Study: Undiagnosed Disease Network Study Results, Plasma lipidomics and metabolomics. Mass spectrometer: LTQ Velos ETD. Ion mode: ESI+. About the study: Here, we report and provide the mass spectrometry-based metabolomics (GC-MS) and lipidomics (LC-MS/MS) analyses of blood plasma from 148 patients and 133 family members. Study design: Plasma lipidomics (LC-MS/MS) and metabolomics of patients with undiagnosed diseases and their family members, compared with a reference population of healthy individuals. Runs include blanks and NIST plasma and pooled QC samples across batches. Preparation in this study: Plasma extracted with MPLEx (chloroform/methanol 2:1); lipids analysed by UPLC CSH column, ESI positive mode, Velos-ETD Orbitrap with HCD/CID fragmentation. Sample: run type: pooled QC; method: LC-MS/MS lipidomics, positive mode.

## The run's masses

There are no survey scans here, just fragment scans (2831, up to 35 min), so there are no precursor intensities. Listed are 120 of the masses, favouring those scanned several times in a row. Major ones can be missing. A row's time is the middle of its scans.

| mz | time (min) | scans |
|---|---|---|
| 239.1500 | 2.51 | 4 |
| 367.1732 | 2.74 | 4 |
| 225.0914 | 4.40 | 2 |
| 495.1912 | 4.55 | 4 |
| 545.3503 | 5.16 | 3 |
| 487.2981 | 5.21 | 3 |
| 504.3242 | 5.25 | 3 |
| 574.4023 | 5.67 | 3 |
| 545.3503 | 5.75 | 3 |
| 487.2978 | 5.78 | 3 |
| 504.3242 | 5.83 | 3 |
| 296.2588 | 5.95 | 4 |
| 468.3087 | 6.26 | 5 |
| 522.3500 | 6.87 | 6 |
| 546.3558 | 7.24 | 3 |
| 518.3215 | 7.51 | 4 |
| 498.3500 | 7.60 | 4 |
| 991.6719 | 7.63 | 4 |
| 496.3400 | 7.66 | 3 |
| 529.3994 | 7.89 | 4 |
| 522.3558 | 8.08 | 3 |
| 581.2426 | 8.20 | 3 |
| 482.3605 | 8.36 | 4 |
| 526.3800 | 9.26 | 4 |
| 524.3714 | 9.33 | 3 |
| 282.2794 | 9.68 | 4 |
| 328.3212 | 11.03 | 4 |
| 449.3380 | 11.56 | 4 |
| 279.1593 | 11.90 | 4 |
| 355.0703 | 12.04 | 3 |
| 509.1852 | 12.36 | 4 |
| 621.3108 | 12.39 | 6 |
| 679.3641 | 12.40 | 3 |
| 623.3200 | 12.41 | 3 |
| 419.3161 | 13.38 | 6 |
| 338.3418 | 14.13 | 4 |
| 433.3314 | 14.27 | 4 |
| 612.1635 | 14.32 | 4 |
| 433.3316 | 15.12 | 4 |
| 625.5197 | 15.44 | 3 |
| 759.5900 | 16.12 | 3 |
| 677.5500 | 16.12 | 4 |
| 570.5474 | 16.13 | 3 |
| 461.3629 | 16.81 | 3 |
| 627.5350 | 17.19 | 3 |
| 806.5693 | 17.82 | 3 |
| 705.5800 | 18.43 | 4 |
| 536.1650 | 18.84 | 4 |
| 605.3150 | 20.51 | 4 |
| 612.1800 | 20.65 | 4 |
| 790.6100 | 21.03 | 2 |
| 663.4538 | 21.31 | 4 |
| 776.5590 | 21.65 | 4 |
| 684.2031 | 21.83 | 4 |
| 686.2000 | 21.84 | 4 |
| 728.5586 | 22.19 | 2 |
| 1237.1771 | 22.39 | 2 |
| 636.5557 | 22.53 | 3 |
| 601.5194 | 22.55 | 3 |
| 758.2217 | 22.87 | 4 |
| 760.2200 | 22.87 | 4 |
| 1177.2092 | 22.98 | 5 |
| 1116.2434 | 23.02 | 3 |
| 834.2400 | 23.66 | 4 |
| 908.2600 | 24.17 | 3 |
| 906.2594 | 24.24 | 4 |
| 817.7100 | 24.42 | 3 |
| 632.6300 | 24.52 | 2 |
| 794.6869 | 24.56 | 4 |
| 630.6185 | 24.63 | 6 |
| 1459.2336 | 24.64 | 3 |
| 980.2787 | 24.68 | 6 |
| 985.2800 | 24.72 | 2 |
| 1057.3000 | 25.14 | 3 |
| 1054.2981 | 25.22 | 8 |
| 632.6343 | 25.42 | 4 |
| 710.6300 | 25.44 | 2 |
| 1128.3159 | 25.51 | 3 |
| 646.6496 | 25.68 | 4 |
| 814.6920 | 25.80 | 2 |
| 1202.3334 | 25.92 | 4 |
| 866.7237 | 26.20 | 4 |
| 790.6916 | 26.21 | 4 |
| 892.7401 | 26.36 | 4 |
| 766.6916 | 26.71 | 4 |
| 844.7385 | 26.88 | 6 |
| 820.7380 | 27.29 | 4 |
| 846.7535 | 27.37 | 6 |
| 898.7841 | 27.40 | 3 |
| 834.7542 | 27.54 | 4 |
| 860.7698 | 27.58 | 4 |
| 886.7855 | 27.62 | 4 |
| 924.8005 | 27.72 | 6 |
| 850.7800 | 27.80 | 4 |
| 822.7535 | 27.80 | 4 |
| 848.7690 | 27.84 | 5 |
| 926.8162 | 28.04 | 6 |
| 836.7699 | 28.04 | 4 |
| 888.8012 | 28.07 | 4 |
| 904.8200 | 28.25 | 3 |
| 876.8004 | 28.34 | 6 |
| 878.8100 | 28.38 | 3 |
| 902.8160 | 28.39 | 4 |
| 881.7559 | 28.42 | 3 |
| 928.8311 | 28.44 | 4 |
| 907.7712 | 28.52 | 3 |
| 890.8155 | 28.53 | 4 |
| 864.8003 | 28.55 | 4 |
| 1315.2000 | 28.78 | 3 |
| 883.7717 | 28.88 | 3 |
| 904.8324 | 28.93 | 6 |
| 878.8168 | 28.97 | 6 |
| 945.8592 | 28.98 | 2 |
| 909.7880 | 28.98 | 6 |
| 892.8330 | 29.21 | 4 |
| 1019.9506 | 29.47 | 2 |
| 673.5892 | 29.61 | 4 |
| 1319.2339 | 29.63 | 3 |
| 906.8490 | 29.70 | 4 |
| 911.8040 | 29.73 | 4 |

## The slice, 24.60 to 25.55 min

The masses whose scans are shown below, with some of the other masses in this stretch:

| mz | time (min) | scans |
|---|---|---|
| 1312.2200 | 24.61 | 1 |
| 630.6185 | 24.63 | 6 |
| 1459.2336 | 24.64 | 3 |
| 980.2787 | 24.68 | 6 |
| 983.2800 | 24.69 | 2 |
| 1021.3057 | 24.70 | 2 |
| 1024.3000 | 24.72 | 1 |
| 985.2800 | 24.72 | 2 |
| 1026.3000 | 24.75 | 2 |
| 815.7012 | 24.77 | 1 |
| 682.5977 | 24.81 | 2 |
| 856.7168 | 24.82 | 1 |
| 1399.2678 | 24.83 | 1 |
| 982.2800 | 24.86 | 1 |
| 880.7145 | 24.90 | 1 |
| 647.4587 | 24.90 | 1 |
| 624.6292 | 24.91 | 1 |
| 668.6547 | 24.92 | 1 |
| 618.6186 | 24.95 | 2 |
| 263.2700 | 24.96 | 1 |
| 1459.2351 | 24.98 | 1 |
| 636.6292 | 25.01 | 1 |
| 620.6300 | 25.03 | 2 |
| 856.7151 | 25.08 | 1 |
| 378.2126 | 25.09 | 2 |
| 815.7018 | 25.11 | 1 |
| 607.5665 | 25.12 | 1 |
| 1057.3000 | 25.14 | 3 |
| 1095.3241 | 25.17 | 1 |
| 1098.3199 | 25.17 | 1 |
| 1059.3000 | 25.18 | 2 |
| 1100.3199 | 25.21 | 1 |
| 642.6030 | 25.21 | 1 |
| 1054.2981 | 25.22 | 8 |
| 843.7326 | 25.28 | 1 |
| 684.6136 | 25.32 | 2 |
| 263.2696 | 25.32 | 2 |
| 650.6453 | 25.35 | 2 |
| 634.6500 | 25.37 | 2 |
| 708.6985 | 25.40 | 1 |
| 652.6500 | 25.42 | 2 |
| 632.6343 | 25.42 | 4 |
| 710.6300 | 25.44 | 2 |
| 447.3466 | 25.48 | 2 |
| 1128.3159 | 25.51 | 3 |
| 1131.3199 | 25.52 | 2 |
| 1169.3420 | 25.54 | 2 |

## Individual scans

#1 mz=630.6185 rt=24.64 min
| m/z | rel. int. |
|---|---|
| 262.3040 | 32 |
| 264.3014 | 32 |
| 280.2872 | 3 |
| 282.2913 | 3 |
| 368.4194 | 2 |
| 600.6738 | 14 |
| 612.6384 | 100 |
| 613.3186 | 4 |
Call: Composition C42H80NO2+; not identified further. A better scan would help confirm this. Much of the strong signal is not assigned to this ion.

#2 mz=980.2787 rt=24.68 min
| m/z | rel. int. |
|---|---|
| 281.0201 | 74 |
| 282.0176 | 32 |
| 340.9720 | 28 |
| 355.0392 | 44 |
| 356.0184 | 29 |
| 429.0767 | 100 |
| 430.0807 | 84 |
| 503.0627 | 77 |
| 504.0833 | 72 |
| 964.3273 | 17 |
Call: Reads as siloxane background ion. A better scan would help confirm this.

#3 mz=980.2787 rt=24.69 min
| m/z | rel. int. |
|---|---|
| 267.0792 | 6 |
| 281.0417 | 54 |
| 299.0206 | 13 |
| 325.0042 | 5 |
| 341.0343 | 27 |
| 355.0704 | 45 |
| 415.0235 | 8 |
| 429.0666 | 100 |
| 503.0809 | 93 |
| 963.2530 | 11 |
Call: Reads as siloxane background ion. A better scan would help confirm this.

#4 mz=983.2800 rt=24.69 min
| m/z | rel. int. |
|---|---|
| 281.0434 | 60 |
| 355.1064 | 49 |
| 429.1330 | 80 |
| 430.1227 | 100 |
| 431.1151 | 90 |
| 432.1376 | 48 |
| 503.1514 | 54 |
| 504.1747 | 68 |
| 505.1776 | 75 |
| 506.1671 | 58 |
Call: Tentative composition C43H52NO25+. The selected precursor is its M+1 isotope peak.

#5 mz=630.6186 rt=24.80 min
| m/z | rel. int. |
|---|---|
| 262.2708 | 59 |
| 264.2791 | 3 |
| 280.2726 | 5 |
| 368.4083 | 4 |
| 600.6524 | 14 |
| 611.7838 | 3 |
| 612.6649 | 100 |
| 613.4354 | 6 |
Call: Composition C42H80NO2+; not identified further. A better scan would help confirm this. Much of the strong signal is not assigned to this ion.

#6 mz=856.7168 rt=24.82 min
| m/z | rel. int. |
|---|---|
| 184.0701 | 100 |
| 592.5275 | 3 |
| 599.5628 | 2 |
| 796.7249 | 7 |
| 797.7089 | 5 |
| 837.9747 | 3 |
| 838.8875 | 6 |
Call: Tentative composition C50H99NO7P+.

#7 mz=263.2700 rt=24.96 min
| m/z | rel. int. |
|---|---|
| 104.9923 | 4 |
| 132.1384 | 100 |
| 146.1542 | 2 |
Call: Tentative composition C14H35N2O2+.
Peak assignments:
  m/z 132.1384 C7H18NO+

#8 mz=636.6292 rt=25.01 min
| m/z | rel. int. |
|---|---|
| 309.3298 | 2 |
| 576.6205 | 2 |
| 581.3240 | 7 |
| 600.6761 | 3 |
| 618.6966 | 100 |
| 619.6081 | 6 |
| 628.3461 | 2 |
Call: Tentative composition C41H82NO3+. A better scan would help confirm this. Much of the strong signal is not assigned to this ion.

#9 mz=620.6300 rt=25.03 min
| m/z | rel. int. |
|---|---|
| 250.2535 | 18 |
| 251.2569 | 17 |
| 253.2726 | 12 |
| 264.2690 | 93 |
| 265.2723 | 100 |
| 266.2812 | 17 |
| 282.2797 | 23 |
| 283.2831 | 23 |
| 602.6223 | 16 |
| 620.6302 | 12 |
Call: Reads as inorganic or metal-containing ion. A better scan would help confirm this.

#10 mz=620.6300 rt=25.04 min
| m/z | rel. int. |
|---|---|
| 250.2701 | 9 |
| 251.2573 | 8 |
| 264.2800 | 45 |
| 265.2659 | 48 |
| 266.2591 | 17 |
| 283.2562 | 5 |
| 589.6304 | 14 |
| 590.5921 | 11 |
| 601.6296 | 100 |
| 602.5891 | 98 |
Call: Reads as inorganic or metal-containing ion. A better scan would help confirm this.

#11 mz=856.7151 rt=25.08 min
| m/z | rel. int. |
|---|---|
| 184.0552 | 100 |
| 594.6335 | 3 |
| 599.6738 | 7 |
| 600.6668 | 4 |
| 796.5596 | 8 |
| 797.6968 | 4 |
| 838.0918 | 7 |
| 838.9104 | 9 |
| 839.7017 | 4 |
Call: Tentative composition C50H99NO7P+. A better scan would help confirm this.

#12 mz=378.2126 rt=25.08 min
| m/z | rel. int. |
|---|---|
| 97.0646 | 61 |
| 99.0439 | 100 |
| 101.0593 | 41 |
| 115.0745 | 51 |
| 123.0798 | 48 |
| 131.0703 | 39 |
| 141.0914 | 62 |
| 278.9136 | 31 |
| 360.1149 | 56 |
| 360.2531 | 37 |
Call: Fragments with one fitting formula: 141.0914 C8H13O2+, 131.0703 C6H11O3+. Tentative formulas, best first: C17H32NO8+ 0.50.

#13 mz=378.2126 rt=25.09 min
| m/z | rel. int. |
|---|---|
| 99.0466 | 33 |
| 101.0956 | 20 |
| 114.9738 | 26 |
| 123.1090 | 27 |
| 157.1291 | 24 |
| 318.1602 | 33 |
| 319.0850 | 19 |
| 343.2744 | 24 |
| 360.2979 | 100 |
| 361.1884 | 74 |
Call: Tentative composition C17H32NO8+. A better scan would help confirm this.

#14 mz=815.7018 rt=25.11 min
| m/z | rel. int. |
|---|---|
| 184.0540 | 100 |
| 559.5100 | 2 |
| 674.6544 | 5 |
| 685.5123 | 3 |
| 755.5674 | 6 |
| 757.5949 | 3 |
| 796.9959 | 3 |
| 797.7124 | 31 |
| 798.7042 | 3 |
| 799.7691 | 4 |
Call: Composition C47H96N2O6P+; not identified further. A better scan would help confirm this.

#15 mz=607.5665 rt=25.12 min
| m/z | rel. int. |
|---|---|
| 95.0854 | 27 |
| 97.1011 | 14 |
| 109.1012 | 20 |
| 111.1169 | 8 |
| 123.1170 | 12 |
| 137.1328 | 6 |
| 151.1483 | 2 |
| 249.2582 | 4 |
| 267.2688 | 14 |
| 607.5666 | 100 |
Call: Composition C39H75O4+; not identified further. Class: Glycerolipids.
Peak assignments:
  m/z 95.0854 C7H11+
  m/z 97.1011 C7H13+
  m/z 109.1012 C8H13+
  m/z 111.1169 C8H15+
  m/z 123.1170 C9H15+
  m/z 137.1328 C10H17+
  m/z 151.1483 C11H19+
  m/z 249.2582 C18H33+
  m/z 267.2688 C18H35O+
  m/z 607.5666 C39H75O4+ (precursor)

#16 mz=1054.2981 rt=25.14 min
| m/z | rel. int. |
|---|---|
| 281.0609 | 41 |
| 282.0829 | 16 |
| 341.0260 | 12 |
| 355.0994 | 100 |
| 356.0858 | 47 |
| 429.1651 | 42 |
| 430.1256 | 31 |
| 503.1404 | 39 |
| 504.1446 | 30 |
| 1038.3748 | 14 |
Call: Reads as siloxane background ion. A better scan would help confirm this.

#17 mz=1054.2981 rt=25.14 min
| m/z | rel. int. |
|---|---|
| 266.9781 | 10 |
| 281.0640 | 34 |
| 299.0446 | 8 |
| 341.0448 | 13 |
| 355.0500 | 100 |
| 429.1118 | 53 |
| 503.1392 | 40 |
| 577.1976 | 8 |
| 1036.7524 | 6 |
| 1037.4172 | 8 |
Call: Reads as siloxane background ion. A better scan would help confirm this.

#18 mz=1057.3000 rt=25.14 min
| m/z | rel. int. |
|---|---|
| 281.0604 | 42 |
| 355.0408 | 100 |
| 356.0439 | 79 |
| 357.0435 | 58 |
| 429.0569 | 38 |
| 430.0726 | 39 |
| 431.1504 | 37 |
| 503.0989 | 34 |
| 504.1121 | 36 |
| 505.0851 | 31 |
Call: Reads as siloxane background ion. A better scan would help confirm this.

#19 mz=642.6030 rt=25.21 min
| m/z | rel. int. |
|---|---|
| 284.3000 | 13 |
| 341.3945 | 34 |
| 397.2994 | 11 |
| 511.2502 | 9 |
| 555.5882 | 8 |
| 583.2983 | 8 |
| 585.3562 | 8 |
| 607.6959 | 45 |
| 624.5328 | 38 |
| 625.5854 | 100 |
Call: Tentative composition C39H80NO5+.

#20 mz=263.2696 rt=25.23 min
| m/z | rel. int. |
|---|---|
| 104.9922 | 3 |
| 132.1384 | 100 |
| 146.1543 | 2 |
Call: Tentative composition C14H35N2O2+.
Peak assignments:
  m/z 132.1384 C7H18NO+

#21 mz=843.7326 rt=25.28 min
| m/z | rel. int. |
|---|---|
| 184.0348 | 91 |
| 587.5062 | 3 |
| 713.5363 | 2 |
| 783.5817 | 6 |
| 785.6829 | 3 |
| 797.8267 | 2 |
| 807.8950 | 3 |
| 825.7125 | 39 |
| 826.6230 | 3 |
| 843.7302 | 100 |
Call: Composition C49H100N2O6P+; not identified further. A better scan would help confirm this.

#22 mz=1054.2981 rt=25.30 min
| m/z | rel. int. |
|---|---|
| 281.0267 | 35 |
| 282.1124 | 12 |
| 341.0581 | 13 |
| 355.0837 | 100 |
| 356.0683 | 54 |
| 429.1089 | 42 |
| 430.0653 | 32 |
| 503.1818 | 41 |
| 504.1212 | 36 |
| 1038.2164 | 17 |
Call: Reads as siloxane background ion. A better scan would help confirm this.

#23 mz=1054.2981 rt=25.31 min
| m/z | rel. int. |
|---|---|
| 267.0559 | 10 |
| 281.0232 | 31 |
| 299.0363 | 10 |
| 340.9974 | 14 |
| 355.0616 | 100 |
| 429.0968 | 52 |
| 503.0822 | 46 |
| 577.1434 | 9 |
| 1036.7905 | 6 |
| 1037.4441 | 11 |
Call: Reads as siloxane background ion. A better scan would help confirm this.

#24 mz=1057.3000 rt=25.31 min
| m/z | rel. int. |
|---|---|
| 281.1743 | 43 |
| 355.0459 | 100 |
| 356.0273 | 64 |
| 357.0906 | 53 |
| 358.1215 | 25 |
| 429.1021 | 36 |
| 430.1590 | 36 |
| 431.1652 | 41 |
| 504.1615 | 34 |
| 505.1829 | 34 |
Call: Reads as siloxane background ion. A better scan would help confirm this.

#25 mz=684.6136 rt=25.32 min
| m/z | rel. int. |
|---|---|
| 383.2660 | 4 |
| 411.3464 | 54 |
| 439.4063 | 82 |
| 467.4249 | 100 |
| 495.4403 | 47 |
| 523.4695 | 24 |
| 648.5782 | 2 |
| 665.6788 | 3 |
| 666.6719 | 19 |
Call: Tentative composition C41H82NO6+. A better scan would help confirm this.

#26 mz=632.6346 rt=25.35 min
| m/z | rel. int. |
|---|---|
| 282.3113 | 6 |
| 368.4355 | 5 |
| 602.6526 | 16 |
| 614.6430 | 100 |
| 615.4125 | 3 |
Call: Reads as inorganic or metal-containing ion.

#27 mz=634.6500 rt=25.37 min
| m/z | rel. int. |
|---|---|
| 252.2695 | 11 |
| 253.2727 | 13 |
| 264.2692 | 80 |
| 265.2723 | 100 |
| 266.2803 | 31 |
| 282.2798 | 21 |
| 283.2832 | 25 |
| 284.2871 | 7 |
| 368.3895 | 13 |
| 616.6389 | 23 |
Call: Tentative composition C42H84NO2+. Much of the strong signal is not assigned to this ion.

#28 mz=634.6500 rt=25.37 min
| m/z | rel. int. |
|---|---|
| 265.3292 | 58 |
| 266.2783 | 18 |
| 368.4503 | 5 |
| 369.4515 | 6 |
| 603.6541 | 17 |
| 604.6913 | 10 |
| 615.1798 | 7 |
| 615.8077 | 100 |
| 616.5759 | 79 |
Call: Composition C42H84NO2+; not identified further. A better scan would help confirm this. Much of the strong signal is not assigned to this ion.

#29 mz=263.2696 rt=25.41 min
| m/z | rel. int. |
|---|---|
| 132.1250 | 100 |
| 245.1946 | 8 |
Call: Tentative composition C14H35N2O2+. A better scan would help confirm this.

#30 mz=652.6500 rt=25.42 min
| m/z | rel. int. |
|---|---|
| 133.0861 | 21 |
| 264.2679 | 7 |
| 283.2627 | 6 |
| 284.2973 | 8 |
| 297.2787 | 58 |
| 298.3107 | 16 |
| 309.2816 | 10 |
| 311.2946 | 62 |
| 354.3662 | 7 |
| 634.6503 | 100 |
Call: Tentative composition C42H84NO3+. The selected precursor is its M+2 isotope peak.

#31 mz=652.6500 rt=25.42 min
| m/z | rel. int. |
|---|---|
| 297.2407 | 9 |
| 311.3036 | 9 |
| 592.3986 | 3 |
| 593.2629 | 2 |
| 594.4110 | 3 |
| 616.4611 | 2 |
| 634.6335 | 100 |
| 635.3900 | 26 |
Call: Tentative composition C42H84NO3+. The selected precursor is its M+2 isotope peak.

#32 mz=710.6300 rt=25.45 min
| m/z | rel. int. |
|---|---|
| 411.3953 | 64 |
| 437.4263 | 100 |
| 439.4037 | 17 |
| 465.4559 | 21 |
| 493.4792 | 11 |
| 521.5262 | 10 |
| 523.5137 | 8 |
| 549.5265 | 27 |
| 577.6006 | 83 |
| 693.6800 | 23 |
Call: Composition C43H84NO6+; not identified further. A better scan would help confirm this.

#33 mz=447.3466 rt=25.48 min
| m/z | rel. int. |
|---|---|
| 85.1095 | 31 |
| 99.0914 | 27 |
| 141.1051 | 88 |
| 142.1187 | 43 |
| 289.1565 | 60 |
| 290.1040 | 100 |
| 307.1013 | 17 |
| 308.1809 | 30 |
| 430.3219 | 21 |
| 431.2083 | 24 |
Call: Tentative composition C28H47O4+. A better scan would help confirm this. Much of the strong signal is not assigned to this ion.

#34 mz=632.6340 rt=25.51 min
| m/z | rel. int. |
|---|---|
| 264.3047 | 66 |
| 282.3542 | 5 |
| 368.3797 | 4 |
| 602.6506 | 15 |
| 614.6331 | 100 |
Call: Tentative composition C42H82NO2+. A better scan would help confirm this. Much of the strong signal is not assigned to this ion.

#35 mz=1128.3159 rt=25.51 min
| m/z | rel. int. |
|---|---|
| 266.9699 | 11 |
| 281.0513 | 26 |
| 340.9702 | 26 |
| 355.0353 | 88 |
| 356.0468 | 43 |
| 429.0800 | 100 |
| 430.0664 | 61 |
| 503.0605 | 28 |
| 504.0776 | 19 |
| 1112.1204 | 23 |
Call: Reads as siloxane background ion. A better scan would help confirm this.

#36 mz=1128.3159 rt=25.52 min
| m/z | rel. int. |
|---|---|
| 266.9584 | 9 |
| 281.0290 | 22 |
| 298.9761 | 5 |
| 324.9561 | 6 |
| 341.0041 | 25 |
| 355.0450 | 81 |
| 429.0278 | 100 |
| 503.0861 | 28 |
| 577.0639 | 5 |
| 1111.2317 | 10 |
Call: Reads as siloxane background ion. A better scan would help confirm this.

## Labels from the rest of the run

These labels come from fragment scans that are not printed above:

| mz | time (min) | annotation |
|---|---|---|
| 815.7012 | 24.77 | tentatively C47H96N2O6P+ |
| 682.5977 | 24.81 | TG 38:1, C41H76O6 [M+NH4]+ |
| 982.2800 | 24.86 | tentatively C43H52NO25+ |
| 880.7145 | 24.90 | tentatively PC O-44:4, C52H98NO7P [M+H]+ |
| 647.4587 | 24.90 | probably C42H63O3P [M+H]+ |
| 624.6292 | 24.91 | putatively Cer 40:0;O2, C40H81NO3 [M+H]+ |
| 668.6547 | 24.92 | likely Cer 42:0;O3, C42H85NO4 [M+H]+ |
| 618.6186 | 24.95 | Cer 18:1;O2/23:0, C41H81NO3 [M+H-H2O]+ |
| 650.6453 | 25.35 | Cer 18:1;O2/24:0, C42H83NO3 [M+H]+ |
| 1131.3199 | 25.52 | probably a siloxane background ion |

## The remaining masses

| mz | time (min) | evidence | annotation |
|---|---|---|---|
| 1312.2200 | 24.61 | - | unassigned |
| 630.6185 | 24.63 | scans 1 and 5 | probably C42H80NO2+ (the spectrum may be mixed) |
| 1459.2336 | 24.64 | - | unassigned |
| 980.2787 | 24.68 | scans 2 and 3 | probably a siloxane background ion |
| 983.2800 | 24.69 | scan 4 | perhaps an isotope peak of C43H52NO25+ |
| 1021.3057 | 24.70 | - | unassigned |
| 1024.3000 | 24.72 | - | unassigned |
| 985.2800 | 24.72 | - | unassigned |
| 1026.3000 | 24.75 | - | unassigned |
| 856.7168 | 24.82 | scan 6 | tentatively C50H99NO7P+ |
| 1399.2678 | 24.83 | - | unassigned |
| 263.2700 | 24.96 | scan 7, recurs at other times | tentatively C14H35N2O2+ (perhaps background, or a peak's tail) |
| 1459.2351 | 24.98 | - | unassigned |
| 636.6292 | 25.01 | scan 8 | tentatively C41H82NO3+ (the spectrum may be mixed) |
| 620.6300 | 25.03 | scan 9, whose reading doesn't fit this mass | unassigned |
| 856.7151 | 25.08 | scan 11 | tentatively C50H99NO7P+ |
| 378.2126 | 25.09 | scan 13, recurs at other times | tentatively C17H32NO8+ (perhaps background, or a peak's tail) |
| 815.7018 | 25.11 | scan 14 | probably C47H96N2O6P+ |
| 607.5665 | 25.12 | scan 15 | C39H75O4+ |
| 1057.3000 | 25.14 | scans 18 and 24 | probably a siloxane background ion |
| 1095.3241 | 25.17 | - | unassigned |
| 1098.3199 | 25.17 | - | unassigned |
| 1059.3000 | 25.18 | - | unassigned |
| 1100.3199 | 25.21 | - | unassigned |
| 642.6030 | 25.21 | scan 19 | tentatively C39H80NO5+ |
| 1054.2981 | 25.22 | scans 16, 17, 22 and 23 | probably a siloxane background ion |
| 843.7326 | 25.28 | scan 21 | probably C49H100N2O6P+ |
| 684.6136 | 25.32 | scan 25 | tentatively C41H82NO6+ |
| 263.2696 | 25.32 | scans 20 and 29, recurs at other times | tentatively C14H35N2O2+ (perhaps background, or a peak's tail) |
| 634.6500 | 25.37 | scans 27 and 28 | tentatively C42H84NO2+ (the spectrum may be mixed) |
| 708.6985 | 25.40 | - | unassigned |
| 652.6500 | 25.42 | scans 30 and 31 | perhaps an isotope peak of C42H84NO3+ |
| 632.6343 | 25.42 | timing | probably [M+H-H2O]+ of the molecule that gives 650.6453 (Cer 18:1;O2/24:0) |
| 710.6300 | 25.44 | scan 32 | probably C43H84NO6+ |
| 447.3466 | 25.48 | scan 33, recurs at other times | tentatively C28H47O4+ (the spectrum may be mixed) (perhaps background, or a peak's tail) |
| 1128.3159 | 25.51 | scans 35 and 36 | probably a siloxane background ion |
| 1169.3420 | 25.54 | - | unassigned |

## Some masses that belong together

- At 25.35 min, 2 masses probably come from one molecule, Cer 18:1;O2/24:0 (C42H83NO3): 650.6453 [M+H]+ and 632.6343 [M+H-H2O]+.